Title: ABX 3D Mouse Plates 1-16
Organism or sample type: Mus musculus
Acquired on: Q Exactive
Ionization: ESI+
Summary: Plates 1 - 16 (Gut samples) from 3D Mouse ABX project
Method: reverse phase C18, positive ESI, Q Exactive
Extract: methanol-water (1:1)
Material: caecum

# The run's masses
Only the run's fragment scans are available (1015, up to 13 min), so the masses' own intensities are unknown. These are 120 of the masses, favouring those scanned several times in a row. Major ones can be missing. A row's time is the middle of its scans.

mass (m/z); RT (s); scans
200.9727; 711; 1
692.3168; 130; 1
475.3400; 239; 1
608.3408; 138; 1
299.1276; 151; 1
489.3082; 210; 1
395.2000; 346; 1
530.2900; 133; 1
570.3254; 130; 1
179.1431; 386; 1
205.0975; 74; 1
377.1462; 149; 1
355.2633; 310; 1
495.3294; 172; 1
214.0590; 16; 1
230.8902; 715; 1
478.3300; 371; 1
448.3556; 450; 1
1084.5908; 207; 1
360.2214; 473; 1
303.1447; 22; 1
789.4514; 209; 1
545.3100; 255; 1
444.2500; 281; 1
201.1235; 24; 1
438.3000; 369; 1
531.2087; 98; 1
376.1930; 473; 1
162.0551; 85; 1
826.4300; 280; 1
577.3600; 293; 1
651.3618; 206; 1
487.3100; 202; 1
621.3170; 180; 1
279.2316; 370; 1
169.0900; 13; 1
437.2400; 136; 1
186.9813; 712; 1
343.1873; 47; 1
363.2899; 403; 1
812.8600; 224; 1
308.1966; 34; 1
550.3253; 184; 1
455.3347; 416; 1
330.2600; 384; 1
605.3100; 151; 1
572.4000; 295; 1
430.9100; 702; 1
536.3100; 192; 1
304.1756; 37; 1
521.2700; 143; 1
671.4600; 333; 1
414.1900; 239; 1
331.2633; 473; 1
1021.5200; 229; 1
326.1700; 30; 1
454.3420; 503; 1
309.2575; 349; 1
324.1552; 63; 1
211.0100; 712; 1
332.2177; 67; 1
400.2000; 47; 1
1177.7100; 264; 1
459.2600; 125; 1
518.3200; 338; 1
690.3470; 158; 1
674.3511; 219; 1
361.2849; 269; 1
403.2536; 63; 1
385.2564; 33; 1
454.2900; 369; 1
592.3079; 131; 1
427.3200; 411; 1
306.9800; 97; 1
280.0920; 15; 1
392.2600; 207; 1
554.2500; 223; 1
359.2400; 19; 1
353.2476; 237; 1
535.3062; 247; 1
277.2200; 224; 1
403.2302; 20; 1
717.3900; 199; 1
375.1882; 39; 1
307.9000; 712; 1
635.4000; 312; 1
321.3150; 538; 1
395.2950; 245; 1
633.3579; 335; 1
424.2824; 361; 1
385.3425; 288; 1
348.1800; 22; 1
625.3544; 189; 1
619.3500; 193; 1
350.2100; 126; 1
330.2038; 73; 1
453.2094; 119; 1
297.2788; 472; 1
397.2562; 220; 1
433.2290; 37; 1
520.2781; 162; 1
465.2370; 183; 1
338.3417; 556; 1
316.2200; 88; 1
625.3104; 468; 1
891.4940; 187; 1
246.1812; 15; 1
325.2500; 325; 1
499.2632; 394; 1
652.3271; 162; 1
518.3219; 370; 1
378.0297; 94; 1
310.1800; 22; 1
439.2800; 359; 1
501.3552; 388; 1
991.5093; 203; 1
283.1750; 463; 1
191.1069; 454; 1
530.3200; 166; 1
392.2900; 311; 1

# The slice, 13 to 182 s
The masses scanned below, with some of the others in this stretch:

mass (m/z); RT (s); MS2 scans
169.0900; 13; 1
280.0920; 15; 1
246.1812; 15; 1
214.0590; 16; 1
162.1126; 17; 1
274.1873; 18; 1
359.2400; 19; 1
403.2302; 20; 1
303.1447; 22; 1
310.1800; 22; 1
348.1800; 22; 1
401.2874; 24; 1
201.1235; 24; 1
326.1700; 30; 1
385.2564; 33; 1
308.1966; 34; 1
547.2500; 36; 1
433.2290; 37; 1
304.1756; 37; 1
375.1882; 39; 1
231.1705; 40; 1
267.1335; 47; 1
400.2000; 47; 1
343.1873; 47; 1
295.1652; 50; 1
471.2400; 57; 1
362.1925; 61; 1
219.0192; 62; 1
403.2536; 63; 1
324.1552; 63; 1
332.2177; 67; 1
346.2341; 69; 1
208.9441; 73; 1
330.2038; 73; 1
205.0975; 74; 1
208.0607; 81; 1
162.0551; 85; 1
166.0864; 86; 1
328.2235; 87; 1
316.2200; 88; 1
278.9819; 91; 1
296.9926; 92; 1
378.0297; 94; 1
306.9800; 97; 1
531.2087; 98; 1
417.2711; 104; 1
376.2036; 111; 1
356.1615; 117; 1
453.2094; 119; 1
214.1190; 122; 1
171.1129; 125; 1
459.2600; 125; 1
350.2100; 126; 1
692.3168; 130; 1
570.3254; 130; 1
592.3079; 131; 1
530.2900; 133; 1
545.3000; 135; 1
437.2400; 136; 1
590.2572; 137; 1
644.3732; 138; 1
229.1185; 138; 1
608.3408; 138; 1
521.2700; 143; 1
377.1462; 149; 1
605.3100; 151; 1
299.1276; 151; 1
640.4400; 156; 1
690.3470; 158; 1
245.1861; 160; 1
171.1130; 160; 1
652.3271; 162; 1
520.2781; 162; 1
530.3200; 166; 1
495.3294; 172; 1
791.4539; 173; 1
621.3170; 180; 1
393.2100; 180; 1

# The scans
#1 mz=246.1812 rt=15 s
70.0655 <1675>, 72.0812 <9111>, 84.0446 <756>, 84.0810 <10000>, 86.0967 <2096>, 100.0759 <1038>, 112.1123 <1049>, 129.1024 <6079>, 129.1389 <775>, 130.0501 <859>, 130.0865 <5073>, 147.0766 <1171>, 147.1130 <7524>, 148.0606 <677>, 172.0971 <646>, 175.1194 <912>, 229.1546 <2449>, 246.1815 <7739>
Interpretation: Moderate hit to Lysylvaline, C(CCCN)C(N)C(=O)NC(C(=O)O)C(C)C; C11H23N3O3 as [M+H]+. The formula is firmer than the structure. Compound class: Organic acids and derivatives > Carboxylic acids and derivatives.
Assigned peaks:
- 246.1815: C11H24N3O3+ (precursor)
- 229.1546: C11H21N2O3+ (loss of NH3)
- 147.1130: C6H15N2O2+ (loss of C5H9NO)
- 130.0865: C6H12NO2+
- 86.0967: C5H12N+
- 84.0810: C5H10N+
- 84.0446: C4H6NO+
- 72.0812: C4H10N+
- 70.0655: C4H8N+

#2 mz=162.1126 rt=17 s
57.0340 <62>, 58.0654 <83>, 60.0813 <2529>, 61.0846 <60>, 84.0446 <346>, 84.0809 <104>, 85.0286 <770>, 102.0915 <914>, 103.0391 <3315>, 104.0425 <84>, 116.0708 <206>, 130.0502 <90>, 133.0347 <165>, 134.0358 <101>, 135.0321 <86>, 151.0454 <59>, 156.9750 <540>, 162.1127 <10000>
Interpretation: Level 2: Carnitine | C7H15NO3 | [M+H]+ | C[N+](C)(C)CC(O)CC(=O)[O-]. (Organic nitrogen compounds > Organonitrogen compounds).
Assigned peaks:
- 162.1127: C7H16NO3+ (precursor)
- 103.0391: C4H7O3+ (loss of C3H9N)
- 102.0915: C5H12NO+ (loss of C2H4O2)
- 85.0286: C4H5O2+ acylcarnitine marker
- 60.0813: C3H10N+ protonated trimethylamine
- 58.0654: C3H8N+ dimethyliminium

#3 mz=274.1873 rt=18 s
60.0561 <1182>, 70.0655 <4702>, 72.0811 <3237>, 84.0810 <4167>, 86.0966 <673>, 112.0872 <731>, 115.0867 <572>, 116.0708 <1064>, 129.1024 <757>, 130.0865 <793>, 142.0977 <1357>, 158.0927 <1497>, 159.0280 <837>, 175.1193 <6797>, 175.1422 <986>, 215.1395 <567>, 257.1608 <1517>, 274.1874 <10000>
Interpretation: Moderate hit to Valylarginine, CC(C)C(N)C(=O)NC(CCCN=C(N)N)C(=O)O; C11H23N5O3 as [M+H]+. The formula is firmer than the structure. Belongs to Carboxylic acids and derivatives.
Assigned peaks:
- 274.1874: C11H24N5O3+ (precursor)
- 257.1608: C11H21N4O3+ (loss of NH3)
- 215.1395: C10H19N2O3+ (loss of CH5N3)
- 175.1193: C6H15N4O2+ (loss of C5H9NO)
- 158.0927: C6H12N3O2+
- 142.0977: C6H12N3O+
- 116.0708: C5H10NO2+
- 115.0867: C5H11N2O+
- 112.0872: C5H10N3+
- 86.0966: C5H12N+
- 84.0810: C5H10N+
- 72.0811: C4H10N+
- 70.0655: C4H8N+

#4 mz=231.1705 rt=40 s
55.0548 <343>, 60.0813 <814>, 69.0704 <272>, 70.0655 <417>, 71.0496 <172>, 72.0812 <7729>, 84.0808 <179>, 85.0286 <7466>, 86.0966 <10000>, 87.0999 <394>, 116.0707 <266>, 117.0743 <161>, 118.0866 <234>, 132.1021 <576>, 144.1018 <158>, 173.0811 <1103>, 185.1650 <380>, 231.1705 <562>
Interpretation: Tentative: Leucylvaline (C11H22N2O3, [M+H]+), CC(C)CC(N)C(=O)NC(C(=O)O)C(C)C, or a close isomer. The spectrum does not separate it from ValylIsoleucine (CCC(C)C(NC(=O)C(N)C(C)C)C(=O)O). Compound class: Organic acids and derivatives / Carboxylic acids and derivatives.
Assigned peaks:
- 231.1705: C11H23N2O3+ (precursor)
- 185.1650: C10H21N2O+ (loss of CH2O2)
- 132.1021: C6H14NO2+ (loss of C5H9NO)
- 118.0866: C5H12NO2+
- 116.0707: C5H10NO2+
- 86.0966: C5H12N+
- 72.0812: C4H10N+
- 70.0655: C4H8N+
- 69.0704: C5H9+
- 55.0548: C4H7+

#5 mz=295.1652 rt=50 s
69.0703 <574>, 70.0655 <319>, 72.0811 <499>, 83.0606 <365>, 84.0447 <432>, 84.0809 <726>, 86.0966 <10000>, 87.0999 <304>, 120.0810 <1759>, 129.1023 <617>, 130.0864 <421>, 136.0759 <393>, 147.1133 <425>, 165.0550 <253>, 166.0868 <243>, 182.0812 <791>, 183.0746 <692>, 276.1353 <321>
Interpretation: C15H22N2O4, [M+H]+: Ile-Tyr or an isomer (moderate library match). C(C)(CC)C(N)C(=O)NC(Cc1ccc(O)cc1)C(=O)O. Compound class: Organic acids and derivatives / Carboxylic acids and derivatives.
Assigned peaks:
- 182.0812: C9H12NO3+
- 165.0550: C9H9O3+
- 136.0759: C8H10NO+
- 120.0810: C8H10N+
- 86.0966: C5H12N+
- 84.0809: C5H10N+
- 70.0655: C4H8N+

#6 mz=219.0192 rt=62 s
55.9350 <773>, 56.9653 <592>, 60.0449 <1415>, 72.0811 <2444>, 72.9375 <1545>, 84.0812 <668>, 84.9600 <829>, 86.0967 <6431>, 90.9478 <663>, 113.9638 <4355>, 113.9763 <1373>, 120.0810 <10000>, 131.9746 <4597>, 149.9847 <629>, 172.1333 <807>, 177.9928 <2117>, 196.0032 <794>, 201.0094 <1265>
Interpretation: Small ions: 60.0449 C2H6NO+. Formula: undetermined. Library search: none.

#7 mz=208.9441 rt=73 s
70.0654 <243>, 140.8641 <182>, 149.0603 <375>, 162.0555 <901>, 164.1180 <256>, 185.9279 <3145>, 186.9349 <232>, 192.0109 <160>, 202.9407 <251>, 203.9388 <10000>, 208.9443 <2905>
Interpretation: Reads as inorganic or metal-containing ion.

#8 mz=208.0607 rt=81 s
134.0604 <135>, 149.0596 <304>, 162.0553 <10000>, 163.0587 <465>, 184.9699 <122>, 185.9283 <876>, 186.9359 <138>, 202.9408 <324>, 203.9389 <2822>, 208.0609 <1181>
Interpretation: Formula: undetermined. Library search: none.

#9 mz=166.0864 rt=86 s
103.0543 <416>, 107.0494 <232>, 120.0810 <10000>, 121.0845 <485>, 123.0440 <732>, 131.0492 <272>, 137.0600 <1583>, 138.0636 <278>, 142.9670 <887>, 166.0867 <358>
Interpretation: Level 4: C9H12NO2+.
Assigned peaks:
- 166.0867: C9H12NO2+ (precursor)
- 137.0600: C8H9O2+ (loss of CH3N)
- 123.0440: C7H7O2+ (loss of C2H5N)
- 120.0810: C8H10N+ (loss of CH2O2)
- 103.0543: C8H7+ (loss of CH5NO2)

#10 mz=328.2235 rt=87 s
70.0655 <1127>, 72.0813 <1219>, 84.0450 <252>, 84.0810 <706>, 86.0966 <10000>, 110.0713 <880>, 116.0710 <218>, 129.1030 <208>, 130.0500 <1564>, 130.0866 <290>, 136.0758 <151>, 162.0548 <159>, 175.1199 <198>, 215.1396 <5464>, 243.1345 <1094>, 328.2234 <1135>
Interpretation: Small ions: 130.0500 C5H8NO3+, 110.0713 C5H8N3+, 86.0966 C5H12N+, 84.0810 C5H10N+, 72.0813 C4H10N+, 70.0655 C4H8N+. Formula: undetermined. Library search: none.

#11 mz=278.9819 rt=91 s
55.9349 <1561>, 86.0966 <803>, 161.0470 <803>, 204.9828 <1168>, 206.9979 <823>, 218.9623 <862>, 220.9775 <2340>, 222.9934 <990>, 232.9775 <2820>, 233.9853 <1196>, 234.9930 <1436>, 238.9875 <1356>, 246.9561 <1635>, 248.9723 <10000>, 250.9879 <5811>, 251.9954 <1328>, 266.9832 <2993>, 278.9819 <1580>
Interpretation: Reads as inorganic or metal-containing ion.

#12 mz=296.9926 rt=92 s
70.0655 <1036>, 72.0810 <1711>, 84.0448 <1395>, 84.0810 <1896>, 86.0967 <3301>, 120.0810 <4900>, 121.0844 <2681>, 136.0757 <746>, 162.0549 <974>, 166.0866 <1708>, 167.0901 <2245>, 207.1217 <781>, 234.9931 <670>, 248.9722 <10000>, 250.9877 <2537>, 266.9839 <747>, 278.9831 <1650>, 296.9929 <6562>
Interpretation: Small ions: 86.0967 C5H12N+, 84.0810 C5H10N+, 84.0448 C4H6NO+, 72.0810 C4H10N+, 70.0655 C4H8N+. Formula: undetermined. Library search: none.

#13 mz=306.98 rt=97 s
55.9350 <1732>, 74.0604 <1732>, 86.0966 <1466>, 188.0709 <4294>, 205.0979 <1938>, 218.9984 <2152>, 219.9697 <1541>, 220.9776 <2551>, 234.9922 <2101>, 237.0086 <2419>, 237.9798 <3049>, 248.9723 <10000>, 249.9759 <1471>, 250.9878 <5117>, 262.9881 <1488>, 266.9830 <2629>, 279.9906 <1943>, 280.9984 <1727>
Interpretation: Likely iron adduct ion: FeC14H7N2O3+.

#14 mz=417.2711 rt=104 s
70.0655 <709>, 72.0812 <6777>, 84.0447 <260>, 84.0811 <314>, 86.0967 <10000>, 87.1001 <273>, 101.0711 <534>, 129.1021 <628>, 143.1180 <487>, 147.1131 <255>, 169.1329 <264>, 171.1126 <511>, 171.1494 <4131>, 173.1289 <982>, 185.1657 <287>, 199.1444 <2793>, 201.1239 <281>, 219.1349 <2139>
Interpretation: Small ions: 173.1289 C8H17N2O2+, 171.1494 C9H19N2O+, 101.0711 C4H9N2O+, 86.0967 C5H12N+, 72.0812 C4H10N+, 70.0655 C4H8N+. Formula: undetermined. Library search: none.

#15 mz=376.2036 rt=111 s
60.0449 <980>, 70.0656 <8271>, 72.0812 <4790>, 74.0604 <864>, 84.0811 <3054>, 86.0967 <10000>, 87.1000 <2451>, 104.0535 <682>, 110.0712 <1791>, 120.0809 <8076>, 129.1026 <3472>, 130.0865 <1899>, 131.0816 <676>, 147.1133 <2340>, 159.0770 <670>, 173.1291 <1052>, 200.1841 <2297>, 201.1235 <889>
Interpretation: Small ions: 173.1291 C8H17N2O2+, 159.0770 C6H11N2O3+, 147.1133 C6H15N2O2+, 131.0816 C5H11N2O2+, 130.0865 C6H12NO2+, 120.0809 C8H10N+, 110.0712 C5H8N3+, 86.0967 C5H12N+, 84.0811 C5H10N+, 74.0604 C3H8NO+, 72.0812 C4H10N+, 70.0656 C4H8N+, 60.0449 C2H6NO+. Formula: undetermined. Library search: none.

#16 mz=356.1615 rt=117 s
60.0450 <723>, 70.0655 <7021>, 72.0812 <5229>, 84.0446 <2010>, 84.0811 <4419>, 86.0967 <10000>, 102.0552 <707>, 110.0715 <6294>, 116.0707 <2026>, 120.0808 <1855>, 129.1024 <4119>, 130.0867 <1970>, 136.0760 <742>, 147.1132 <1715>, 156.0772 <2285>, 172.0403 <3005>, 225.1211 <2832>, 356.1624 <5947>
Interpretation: Small ions: 156.0772 C6H10N3O2+, 147.1132 C6H15N2O2+, 136.0760 C8H10NO+, 130.0867 C6H12NO2+, 120.0808 C8H10N+, 116.0707 C5H10NO2+, 110.0715 C5H8N3+, 102.0552 C4H8NO2+, 86.0967 C5H12N+, 84.0811 C5H10N+, 84.0446 C4H6NO+, 72.0812 C4H10N+, 70.0655 C4H8N+, 60.0450 C2H6NO+. Formula: undetermined. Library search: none.

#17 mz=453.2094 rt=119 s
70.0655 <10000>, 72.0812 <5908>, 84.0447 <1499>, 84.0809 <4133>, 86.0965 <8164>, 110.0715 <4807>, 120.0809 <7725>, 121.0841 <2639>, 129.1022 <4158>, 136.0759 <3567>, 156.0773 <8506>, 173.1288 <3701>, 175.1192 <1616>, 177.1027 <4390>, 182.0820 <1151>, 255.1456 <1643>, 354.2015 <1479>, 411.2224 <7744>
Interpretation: Small ions: 173.1288 C8H17N2O2+, 136.0759 C8H10NO+, 120.0809 C8H10N+, 110.0715 C5H8N3+, 86.0965 C5H12N+, 84.0809 C5H10N+, 84.0447 C4H6NO+, 72.0812 C4H10N+, 70.0655 C4H8N+. Formula: undetermined. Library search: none.

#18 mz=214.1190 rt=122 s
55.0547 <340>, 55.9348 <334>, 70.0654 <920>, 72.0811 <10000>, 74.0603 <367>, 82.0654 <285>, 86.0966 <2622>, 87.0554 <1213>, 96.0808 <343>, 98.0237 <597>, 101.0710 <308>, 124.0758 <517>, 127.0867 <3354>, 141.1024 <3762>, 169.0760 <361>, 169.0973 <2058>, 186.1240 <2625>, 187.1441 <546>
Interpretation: Small ions: 169.0973 C8H13N2O2+, 141.1024 C7H13N2O+, 127.0867 C6H11N2O+, 124.0758 C7H10NO+, 98.0237 C4H4NO2+, 87.0554 C3H7N2O+, 86.0966 C5H12N+, 72.0811 C4H10N+, 70.0654 C4H8N+. Formula: undetermined. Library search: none.

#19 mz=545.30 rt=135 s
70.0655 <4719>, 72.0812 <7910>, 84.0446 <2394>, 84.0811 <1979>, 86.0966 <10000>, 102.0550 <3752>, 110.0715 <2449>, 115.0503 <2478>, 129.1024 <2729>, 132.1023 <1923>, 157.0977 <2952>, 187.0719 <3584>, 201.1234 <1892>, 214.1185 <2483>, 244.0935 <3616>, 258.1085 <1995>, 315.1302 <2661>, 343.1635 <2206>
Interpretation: Small ions: 157.0977 C7H13N2O2+, 132.1023 C6H14NO2+, 115.0503 C4H7N2O2+, 110.0715 C5H8N3+, 102.0550 C4H8NO2+, 86.0966 C5H12N+, 84.0811 C5H10N+, 84.0446 C4H6NO+, 72.0812 C4H10N+, 70.0655 C4H8N+. Formula: undetermined. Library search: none.

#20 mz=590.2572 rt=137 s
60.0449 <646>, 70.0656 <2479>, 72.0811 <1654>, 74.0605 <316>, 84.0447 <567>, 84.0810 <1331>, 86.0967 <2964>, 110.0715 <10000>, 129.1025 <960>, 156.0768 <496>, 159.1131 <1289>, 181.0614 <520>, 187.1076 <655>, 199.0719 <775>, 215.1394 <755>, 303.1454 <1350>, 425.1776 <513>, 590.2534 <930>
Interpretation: Small ions: 159.1131 C7H15N2O2+, 110.0715 C5H8N3+, 86.0967 C5H12N+, 84.0810 C5H10N+, 84.0447 C4H6NO+, 72.0811 C4H10N+, 70.0656 C4H8N+, 60.0449 C2H6NO+. Formula: undetermined. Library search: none.

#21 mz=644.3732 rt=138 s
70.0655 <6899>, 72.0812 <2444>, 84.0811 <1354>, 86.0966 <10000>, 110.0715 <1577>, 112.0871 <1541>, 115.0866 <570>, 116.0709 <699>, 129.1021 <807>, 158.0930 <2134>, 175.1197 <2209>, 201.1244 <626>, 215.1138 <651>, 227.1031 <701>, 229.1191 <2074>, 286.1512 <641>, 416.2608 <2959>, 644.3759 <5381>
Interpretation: Small ions: 116.0709 C5H10NO2+, 115.0866 C5H11N2O+, 112.0871 C5H10N3+, 110.0715 C5H8N3+, 86.0966 C5H12N+, 84.0811 C5H10N+, 72.0812 C4H10N+, 70.0655 C4H8N+. Formula: undetermined. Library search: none.

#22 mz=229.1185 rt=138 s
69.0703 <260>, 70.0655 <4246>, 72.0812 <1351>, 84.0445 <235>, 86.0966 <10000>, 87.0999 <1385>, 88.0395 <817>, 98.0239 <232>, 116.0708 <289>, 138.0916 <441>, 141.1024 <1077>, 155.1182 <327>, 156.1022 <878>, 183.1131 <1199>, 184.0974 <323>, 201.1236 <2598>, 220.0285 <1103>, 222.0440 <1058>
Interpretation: Small ions: 156.1022 C8H14NO2+, 141.1024 C7H13N2O+, 88.0395 C3H6NO2+, 86.0966 C5H12N+, 72.0812 C4H10N+, 70.0655 C4H8N+. Formula: undetermined. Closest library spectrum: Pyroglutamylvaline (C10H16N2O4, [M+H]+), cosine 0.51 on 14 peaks; too weak to name it.

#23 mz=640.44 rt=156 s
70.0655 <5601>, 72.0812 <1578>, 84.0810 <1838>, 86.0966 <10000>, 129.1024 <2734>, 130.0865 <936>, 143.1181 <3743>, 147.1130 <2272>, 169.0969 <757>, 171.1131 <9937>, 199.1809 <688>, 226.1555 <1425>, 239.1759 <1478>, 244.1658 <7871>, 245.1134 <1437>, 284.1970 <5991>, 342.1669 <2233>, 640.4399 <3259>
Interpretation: Small ions: 171.1131 C8H15N2O2+, 147.1130 C6H15N2O2+, 143.1181 C7H15N2O+, 130.0865 C6H12NO2+, 86.0966 C5H12N+, 84.0810 C5H10N+, 72.0812 C4H10N+, 70.0655 C4H8N+. Formula: undetermined. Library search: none.

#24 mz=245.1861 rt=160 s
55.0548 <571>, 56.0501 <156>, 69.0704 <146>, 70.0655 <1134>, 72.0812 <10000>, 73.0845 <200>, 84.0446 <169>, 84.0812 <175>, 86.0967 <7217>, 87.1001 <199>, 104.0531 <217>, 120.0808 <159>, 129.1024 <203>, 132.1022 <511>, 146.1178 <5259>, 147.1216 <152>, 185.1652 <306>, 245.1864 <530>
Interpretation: C12H24N2O3, [M+H]+: H-Leu-Ile-OH or an isomer (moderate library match). CCC(C)C(NC(=O)C(N)CC(C)C)C(=O)O. Class: Organic acids and derivatives / Carboxylic acids and derivatives.
Assigned peaks:
- 245.1864: C12H25N2O3+ (precursor)
- 185.1652: C10H21N2O+ (loss of C2H4O2)
- 146.1178: C7H16NO2+ (loss of C5H9NO)
- 132.1022: C6H14NO2+
- 120.0808: C8H10N+
- 86.0967: C5H12N+
- 84.0812: C5H10N+
- 72.0812: C4H10N+
- 70.0655: C4H8N+
- 69.0704: C5H9+
- 55.0548: C4H7+

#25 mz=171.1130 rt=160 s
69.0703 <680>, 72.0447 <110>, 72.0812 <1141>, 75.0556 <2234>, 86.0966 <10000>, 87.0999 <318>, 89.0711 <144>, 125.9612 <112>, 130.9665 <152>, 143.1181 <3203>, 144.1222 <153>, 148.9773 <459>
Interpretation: Small ions: 143.1181 C7H15N2O+, 86.0966 C5H12N+, 75.0556 C2H7N2O+, 72.0812 C4H10N+, 69.0703 C5H9+. Formula: undetermined. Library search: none.

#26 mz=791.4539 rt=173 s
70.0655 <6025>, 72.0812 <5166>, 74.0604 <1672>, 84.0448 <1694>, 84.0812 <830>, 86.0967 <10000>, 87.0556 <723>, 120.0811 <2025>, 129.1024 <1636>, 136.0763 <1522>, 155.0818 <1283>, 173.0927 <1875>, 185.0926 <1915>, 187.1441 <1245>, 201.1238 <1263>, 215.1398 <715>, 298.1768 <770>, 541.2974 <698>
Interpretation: Small ions: 173.0927 C7H13N2O3+, 155.0818 C7H11N2O2+, 136.0763 C8H10NO+, 120.0811 C8H10N+, 87.0556 C3H7N2O+, 86.0967 C5H12N+, 84.0812 C5H10N+, 84.0448 C4H6NO+, 74.0604 C3H8NO+, 72.0812 C4H10N+, 70.0655 C4H8N+. Formula: undetermined. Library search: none.

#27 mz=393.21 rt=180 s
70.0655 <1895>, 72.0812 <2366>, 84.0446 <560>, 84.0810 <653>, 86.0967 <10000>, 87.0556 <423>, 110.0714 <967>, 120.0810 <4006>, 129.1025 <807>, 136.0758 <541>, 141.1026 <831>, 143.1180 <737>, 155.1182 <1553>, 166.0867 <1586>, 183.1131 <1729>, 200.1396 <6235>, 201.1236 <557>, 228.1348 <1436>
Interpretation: Small ions: 155.1182 C8H15N2O+, 143.1180 C7H15N2O+, 141.1026 C7H13N2O+, 136.0758 C8H10NO+, 120.0810 C8H10N+, 110.0714 C5H8N3+, 86.0967 C5H12N+, 84.0810 C5H10N+, 84.0446 C4H6NO+, 72.0812 C4H10N+, 70.0655 C4H8N+. Formula: undetermined. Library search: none.

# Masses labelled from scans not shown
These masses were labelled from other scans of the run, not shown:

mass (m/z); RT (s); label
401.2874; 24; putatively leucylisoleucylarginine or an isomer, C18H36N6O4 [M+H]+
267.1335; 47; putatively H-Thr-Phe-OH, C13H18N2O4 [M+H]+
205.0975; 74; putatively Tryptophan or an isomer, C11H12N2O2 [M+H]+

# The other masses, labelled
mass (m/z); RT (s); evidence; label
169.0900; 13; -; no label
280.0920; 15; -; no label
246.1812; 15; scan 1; tentatively Lysylvaline or an isomer, C11H23N3O3 [M+H]+
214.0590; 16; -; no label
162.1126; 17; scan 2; putatively Carnitine, C7H15NO3 [M+H]+
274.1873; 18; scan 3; tentatively Valylarginine or an isomer, C11H23N5O3 [M+H]+
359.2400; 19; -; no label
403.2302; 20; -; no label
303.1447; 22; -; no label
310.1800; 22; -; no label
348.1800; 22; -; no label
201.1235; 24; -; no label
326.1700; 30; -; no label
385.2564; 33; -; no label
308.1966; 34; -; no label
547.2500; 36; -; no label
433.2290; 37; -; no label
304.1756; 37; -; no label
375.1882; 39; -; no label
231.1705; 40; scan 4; tentatively Leucylvaline or an isomer, C11H22N2O3 [M+H]+
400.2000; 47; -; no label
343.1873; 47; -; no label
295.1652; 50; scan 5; tentatively Ile-Tyr or an isomer, C15H22N2O4 [M+H]+
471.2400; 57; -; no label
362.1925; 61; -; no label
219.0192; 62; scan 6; no label
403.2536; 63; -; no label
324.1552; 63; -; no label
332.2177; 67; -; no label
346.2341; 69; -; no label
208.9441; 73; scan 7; probably an inorganic or metal-containing ion
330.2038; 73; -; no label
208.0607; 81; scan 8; no label
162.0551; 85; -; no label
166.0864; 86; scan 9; C9H12NO2+
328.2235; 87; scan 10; no label
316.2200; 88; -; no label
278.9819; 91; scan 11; probably an inorganic or metal-containing ion
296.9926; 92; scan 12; no label
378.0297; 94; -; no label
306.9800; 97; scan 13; probably an iron adduct ion
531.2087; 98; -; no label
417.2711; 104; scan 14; no label
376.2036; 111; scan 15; no label
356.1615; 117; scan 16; no label
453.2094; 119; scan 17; no label
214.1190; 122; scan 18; no label
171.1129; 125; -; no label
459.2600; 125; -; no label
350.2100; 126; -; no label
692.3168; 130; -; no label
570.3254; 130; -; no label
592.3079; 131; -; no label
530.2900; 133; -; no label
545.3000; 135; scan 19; no label
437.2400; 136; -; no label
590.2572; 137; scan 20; no label
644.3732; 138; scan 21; no label
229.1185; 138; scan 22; no label
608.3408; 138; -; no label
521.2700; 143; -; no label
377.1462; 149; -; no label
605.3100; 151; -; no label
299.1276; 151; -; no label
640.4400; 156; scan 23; no label
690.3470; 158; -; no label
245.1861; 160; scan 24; tentatively H-Leu-Ile-OH or an isomer, C12H24N2O3 [M+H]+
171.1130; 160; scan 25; no label
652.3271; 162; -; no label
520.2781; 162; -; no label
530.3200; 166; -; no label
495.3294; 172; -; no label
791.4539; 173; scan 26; no label
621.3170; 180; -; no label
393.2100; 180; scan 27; no label